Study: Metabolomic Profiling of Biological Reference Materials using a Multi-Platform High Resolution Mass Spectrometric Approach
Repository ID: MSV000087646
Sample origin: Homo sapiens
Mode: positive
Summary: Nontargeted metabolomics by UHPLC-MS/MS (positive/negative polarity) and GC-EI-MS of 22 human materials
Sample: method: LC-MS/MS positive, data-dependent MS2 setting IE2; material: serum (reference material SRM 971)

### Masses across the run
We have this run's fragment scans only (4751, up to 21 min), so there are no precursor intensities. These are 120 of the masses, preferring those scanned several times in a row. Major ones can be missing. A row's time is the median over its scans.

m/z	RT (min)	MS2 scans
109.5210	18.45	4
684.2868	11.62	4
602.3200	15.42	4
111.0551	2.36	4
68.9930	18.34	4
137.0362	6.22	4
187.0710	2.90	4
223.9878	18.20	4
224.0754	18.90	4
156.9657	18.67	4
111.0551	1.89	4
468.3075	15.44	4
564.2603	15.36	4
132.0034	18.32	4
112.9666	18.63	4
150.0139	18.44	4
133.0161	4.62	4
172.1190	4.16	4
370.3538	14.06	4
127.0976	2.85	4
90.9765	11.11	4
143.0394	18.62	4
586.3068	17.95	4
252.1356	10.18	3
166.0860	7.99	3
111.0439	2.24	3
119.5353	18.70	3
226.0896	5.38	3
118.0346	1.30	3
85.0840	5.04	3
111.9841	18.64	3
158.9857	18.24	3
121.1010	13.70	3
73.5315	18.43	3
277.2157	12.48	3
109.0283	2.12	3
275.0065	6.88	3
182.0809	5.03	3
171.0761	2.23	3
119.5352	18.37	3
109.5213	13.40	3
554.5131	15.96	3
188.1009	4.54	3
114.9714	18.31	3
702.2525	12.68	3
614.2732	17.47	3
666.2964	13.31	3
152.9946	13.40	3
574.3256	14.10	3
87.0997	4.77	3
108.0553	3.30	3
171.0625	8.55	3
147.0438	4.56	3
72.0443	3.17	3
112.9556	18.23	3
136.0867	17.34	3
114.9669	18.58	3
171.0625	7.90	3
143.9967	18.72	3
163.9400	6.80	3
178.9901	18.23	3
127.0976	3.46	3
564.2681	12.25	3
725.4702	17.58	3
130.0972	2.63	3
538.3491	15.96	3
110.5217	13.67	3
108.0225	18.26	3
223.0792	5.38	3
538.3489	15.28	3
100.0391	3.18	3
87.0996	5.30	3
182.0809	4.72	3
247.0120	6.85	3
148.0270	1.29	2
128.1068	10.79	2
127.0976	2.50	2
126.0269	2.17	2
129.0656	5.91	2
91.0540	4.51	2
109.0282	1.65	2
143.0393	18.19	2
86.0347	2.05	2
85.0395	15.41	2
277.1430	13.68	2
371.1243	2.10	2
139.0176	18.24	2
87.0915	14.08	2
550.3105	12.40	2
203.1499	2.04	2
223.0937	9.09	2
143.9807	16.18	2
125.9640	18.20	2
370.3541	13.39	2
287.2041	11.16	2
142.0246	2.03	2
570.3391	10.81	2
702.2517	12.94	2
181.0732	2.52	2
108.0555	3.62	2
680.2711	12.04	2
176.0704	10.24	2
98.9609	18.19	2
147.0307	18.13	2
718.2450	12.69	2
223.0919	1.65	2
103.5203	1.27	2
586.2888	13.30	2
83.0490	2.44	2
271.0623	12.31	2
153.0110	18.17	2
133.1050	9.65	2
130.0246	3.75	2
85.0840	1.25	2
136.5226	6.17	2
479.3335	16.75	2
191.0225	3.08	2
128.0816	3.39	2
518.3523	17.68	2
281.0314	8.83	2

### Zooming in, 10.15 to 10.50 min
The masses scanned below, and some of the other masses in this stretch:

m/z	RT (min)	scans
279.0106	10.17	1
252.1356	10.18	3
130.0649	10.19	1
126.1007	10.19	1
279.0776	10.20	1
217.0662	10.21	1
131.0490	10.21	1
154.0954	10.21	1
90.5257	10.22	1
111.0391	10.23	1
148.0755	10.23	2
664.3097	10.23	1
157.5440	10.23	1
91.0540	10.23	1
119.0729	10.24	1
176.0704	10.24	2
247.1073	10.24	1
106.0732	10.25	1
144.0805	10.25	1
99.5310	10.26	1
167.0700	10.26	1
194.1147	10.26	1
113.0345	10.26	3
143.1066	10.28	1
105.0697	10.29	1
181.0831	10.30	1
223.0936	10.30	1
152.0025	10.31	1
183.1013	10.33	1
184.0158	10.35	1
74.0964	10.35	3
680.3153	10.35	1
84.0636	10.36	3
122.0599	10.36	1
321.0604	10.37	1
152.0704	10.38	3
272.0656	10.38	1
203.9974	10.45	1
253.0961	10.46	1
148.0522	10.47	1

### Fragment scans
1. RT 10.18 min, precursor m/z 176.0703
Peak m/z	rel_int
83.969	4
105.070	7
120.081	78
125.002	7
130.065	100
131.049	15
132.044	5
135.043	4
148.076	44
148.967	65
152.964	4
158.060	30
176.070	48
The ion is C10H10NO2+.
Assigned peaks: 105.070: C8H9+ (C2HNO2 lost); 120.081: C8H10N+ (C2O2 lost); 130.065: C9H8N+ (CH2O2 lost); 131.049: C9H7O+ (CH3NO lost); 132.044: C8H6NO+ (C2H4O lost); 148.076: C9H10NO+ (CO lost); 158.060: C10H8NO+ (H2O lost); 176.070: C10H10NO2+ precursor

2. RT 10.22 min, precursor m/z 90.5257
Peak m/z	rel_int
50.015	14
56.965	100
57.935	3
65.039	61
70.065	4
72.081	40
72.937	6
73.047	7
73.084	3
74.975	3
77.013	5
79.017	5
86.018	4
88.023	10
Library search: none. Formula: undetermined.

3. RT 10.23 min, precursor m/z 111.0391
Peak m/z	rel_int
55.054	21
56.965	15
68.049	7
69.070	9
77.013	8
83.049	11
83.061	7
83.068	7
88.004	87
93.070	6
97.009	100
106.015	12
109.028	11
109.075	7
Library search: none. Formula: undetermined.

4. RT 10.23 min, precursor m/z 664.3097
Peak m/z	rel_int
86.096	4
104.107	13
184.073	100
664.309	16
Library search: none. Tentative formulas, best first: C37H46NO10+ 0.77. If right, neutral C37H45NO10, [M+H]+. Under C37H46NO10+: assigned product ions: 104.107 C5H14NO+, 86.096 C5H12N+.

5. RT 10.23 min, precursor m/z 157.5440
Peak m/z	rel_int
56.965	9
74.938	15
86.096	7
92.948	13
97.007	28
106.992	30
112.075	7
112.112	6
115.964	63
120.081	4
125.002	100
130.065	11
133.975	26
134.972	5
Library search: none. Formula: undetermined.

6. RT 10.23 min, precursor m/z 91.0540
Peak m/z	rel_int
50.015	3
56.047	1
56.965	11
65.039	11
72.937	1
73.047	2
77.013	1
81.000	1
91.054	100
Best ion formula, uncertain: C7H7+.
Assigned peaks: 50.015: C4H2+•; 65.039: C5H5+ (C2H2 lost); 91.054: C7H7+ precursor

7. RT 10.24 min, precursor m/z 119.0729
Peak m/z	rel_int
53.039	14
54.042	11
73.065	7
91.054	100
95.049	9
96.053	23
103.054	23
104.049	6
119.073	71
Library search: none. Formula: undetermined. Small ions: 104.049 C7H6N+, 103.054 C8H7+, 91.054 C7H7+, 53.039 C4H5+. Commonly read as 91.054 (benzyl or tropylium), though other structures fit.

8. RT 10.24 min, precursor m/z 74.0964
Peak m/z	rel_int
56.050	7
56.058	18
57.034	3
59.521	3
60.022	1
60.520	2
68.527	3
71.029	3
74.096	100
Best ion formula, uncertain: C4H12N+.

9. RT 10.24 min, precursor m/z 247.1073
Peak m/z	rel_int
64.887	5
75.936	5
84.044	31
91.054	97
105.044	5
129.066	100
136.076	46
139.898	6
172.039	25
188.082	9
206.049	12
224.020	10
Tentatively Antineoplaston A10, O=C1CCC(NC(=O)Cc2ccccc2)C(=O)N1 (C13H14N2O3, [M+H]+).
Ranked candidates: Antineoplaston A10, O=C1CCC(NC(=O)Cc2ccccc2)C(=O)N1 as [M+H]+: 66%; Phenylacetylglutamine, NC(=O)CCC(NC(=O)Cc1ccccc1)C(=O)O as [M+H-H2O]+: 11%; O=C1CCC(NC(=O)C2=CC=CCC=C2)C(=O)N1 as [M+H]+: 4%; other: 19%
Assigned peaks: 84.044: C4H6NO+ (C9H9NO2 lost); 91.054: C7H7+ (C6H8N2O3 lost); 105.044: C6H5N2+ (C7H10O3 lost); 129.066: C5H9N2O2+ (C8H6O lost); 136.076: C8H10NO+ (C5H5NO2 lost); 172.039: C10H6NO2+ (C3H9NO lost)

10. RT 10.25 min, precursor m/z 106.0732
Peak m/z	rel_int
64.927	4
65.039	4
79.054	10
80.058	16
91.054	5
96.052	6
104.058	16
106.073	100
Best ion formula, uncertain: C8H9+. What was isolated is the M+1 isotope of that ion.

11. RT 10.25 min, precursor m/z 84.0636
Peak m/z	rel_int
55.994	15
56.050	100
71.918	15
Ion C4H7N2+, likely [M+H]+ of C4H6N2; structure open. What was isolated is the M+1 isotope of that ion.

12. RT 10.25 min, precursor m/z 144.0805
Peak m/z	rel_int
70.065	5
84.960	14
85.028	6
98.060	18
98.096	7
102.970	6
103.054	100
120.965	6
The ion is C10H10N+.
Assigned peaks: 103.054: C8H7+ (C2H3N lost)

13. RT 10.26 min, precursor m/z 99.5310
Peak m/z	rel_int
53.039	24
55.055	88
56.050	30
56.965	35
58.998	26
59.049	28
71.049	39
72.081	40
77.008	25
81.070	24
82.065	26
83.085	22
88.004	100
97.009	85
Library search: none. Formula: undetermined.

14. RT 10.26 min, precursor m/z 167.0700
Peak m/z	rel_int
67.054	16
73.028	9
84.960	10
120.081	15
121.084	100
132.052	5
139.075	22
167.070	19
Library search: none. Formula: undetermined. Precursor loses CO to 139.075. Small ions: 73.028 C3H5O2+, 67.054 C5H7+.

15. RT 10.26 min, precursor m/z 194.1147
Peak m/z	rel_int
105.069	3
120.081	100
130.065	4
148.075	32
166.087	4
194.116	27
The ion is C9H17NNaO2+. Another ion of the same compound would help confirm this.
Assigned peaks: 120.081: C8H10N+; 194.116: C9H17NNaO2+ precursor

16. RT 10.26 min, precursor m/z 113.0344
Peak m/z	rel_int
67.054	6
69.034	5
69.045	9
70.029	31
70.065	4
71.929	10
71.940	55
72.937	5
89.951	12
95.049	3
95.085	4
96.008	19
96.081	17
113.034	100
Tentatively Uracil, O=c1cc[nH]c(=O)[nH]1 (C4H4N2O2, [M+H]+).

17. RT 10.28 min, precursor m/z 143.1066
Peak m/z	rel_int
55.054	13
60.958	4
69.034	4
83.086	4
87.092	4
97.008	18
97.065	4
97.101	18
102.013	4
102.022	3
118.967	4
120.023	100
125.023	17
Ion C8H15O2+, likely [M+H]+ of C8H14O2; structure open.

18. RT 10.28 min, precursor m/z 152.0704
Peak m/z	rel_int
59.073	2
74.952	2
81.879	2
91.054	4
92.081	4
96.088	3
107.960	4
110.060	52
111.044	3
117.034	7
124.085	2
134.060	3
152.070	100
The ion is C8H10NO2+.
Assigned peaks: 91.054: C7H7+ (CH3NO2 lost); 110.060: C6H8NO+ (C2H2O lost); 111.044: C6H7O2+ (C2H3N lost); 117.034: C8H5O+ (H2O + NH3 lost); 134.060: C8H8NO+ (H2O lost); 152.070: C8H10NO2+ precursor

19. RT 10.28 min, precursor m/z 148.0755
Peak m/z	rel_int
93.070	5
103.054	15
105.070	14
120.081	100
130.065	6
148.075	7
The ion is C9H10NO+.
Assigned peaks: 93.070: C7H9+ (C2HNO lost); 103.054: C8H7+ (CH3NO lost); 105.070: C8H9+ (HNCO lost); 120.081: C8H10N+ (CO lost); 130.065: C9H8N+ (H2O lost); 148.075: C9H10NO+ precursor

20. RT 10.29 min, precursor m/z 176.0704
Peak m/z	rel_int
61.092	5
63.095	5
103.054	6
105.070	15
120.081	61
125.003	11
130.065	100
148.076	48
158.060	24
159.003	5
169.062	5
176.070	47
Ion C10H10NO2+, likely [M+H]+ of C10H9NO2; structure open.
Assigned peaks: 103.054: C8H7+ (C2H3NO2 lost); 105.070: C8H9+ (C2HNO2 lost); 120.081: C8H10N+ (C2O2 lost); 130.065: C9H8N+ (CH2O2 lost); 148.076: C9H10NO+ (CO lost); 158.060: C10H8NO+ (H2O lost); 176.070: C10H10NO2+ precursor

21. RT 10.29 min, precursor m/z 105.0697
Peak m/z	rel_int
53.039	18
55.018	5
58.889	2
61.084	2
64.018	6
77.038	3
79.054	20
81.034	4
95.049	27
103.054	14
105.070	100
The ion is C8H9+.

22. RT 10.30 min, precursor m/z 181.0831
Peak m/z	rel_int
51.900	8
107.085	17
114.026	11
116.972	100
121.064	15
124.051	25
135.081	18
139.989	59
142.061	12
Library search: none. Formula: undetermined. Small ions: 142.061 C5H8N3O2+, 124.051 C5H6N3O+.

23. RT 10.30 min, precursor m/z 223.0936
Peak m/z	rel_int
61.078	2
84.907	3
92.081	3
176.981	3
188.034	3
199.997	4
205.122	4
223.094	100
Best ion formula, uncertain: C10H16NaO4+. Possibly formed in the source.

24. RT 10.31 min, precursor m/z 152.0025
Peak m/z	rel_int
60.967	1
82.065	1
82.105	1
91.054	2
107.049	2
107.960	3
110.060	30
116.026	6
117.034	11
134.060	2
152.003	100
Best ion formula, uncertain: C5H8Cl2N+.

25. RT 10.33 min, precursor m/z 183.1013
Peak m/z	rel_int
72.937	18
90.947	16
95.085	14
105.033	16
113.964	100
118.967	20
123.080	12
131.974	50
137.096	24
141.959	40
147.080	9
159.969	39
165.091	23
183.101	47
Likely inorganic or metal-containing ion.

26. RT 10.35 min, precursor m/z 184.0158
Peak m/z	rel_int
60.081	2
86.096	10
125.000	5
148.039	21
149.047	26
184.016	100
Ion C8H7ClNO2+, likely [M+H]+ of C8H6ClNO2; structure open.
Assigned peaks: 148.039: C8H6NO2+ (HCl lost); 149.047: C8H7NO2+•; 184.016: C8H7ClNO2+ precursor

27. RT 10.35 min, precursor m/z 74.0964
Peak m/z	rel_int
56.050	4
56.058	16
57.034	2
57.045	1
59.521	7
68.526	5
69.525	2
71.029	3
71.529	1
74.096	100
Best ion formula, uncertain: C4H12N+.

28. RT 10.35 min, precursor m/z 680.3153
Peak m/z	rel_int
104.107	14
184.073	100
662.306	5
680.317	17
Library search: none. Tentative formulas, best first: C36H46N3O10+ 0.17. Small ions: 104.107 C5H14NO+.

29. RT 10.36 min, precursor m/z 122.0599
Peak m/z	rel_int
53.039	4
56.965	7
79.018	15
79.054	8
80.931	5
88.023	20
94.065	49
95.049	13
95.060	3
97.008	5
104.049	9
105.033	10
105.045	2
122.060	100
The ion is C7H8NO+.
Ranked candidates: Benzamide, NC(=O)c1ccccc1 as [M+H]+: 8%; Gabaculine, NC1C=CC=C(C(=O)O)C1 as [M+H-H2O]+: 7%; NC=C1C=CC=CC1=O as [M+H]+: 3%; 6-aminocyclohexa-1,3-diene-1-carboxylic acid, NC1CC=CC=C1C(=O)O as [M+H-H2O]+: 3%; other: 79%
Assigned peaks: 53.039: C4H5+ (C3H3NO lost); 79.018: C5H3O+ (C2H5N lost); 79.054: C6H7+ (HNCO lost); 94.065: C6H8N+ (CO lost); 95.049: C6H7O+ (HCN lost); 104.049: C7H6N+ (H2O lost); 105.033: C7H5O+ (NH3 lost); 122.060: C7H8NO+ precursor

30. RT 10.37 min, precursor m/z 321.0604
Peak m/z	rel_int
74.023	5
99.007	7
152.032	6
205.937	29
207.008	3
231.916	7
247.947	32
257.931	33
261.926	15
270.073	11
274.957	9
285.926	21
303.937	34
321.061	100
Likely inorganic or metal-containing ion.

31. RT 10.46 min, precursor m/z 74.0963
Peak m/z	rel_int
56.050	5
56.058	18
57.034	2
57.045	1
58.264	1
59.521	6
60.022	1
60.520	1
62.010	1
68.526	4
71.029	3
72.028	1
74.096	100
Best ion formula, uncertain: C4H12N+.

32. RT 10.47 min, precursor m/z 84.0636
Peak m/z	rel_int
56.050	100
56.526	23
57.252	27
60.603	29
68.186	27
Best ion formula, uncertain: C4H7N2+. What was isolated is the M+1 isotope of that ion.

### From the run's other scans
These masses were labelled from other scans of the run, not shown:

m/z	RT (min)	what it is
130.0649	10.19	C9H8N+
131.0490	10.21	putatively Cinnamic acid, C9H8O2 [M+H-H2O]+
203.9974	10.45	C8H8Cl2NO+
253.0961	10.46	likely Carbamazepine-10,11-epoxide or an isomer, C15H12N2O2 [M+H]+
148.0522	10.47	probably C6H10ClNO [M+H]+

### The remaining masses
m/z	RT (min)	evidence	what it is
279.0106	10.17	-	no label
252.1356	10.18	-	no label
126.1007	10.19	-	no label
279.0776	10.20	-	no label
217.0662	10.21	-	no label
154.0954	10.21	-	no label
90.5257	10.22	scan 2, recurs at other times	no label (perhaps background, or a peak's tail)
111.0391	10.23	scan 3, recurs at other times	no label (perhaps background, or a peak's tail)
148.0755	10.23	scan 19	C9H10NO+
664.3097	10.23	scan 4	no label
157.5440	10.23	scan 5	no label
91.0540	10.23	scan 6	tentatively C7H7+
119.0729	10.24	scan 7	no label
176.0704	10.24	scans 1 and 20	probably C10H9NO2 [M+H]+
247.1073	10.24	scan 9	tentatively Antineoplaston A10, C13H14N2O3 [M+H]+
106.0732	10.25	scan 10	perhaps an isotope peak of C8H9+
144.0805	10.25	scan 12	C10H10N+
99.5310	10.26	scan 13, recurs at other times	no label (perhaps background, or a peak's tail)
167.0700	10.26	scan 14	no label
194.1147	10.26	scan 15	probably C9H17NNaO2+
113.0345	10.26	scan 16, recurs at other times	tentatively Uracil, C4H4N2O2 [M+H]+ (perhaps background, or a peak's tail)
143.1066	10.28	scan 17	probably C8H14O2 [M+H]+
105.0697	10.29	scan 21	probably C8H9+
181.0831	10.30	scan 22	no label
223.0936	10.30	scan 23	tentatively C10H16NaO4+
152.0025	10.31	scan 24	tentatively C5H8Cl2N+
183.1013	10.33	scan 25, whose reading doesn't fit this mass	no label
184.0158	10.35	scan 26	probably C8H6ClNO2 [M+H]+
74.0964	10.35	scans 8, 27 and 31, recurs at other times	tentatively C4H12N+ (perhaps background, or a peak's tail)
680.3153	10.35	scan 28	no label
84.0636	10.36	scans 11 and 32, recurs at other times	perhaps an isotope peak of C4H7N2+ (perhaps background, or a peak's tail)
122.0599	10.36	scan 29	C7H8NO+
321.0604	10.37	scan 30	probably an inorganic or metal-containing ion
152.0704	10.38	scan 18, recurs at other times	C8H10NO2+ (perhaps background, or a peak's tail)
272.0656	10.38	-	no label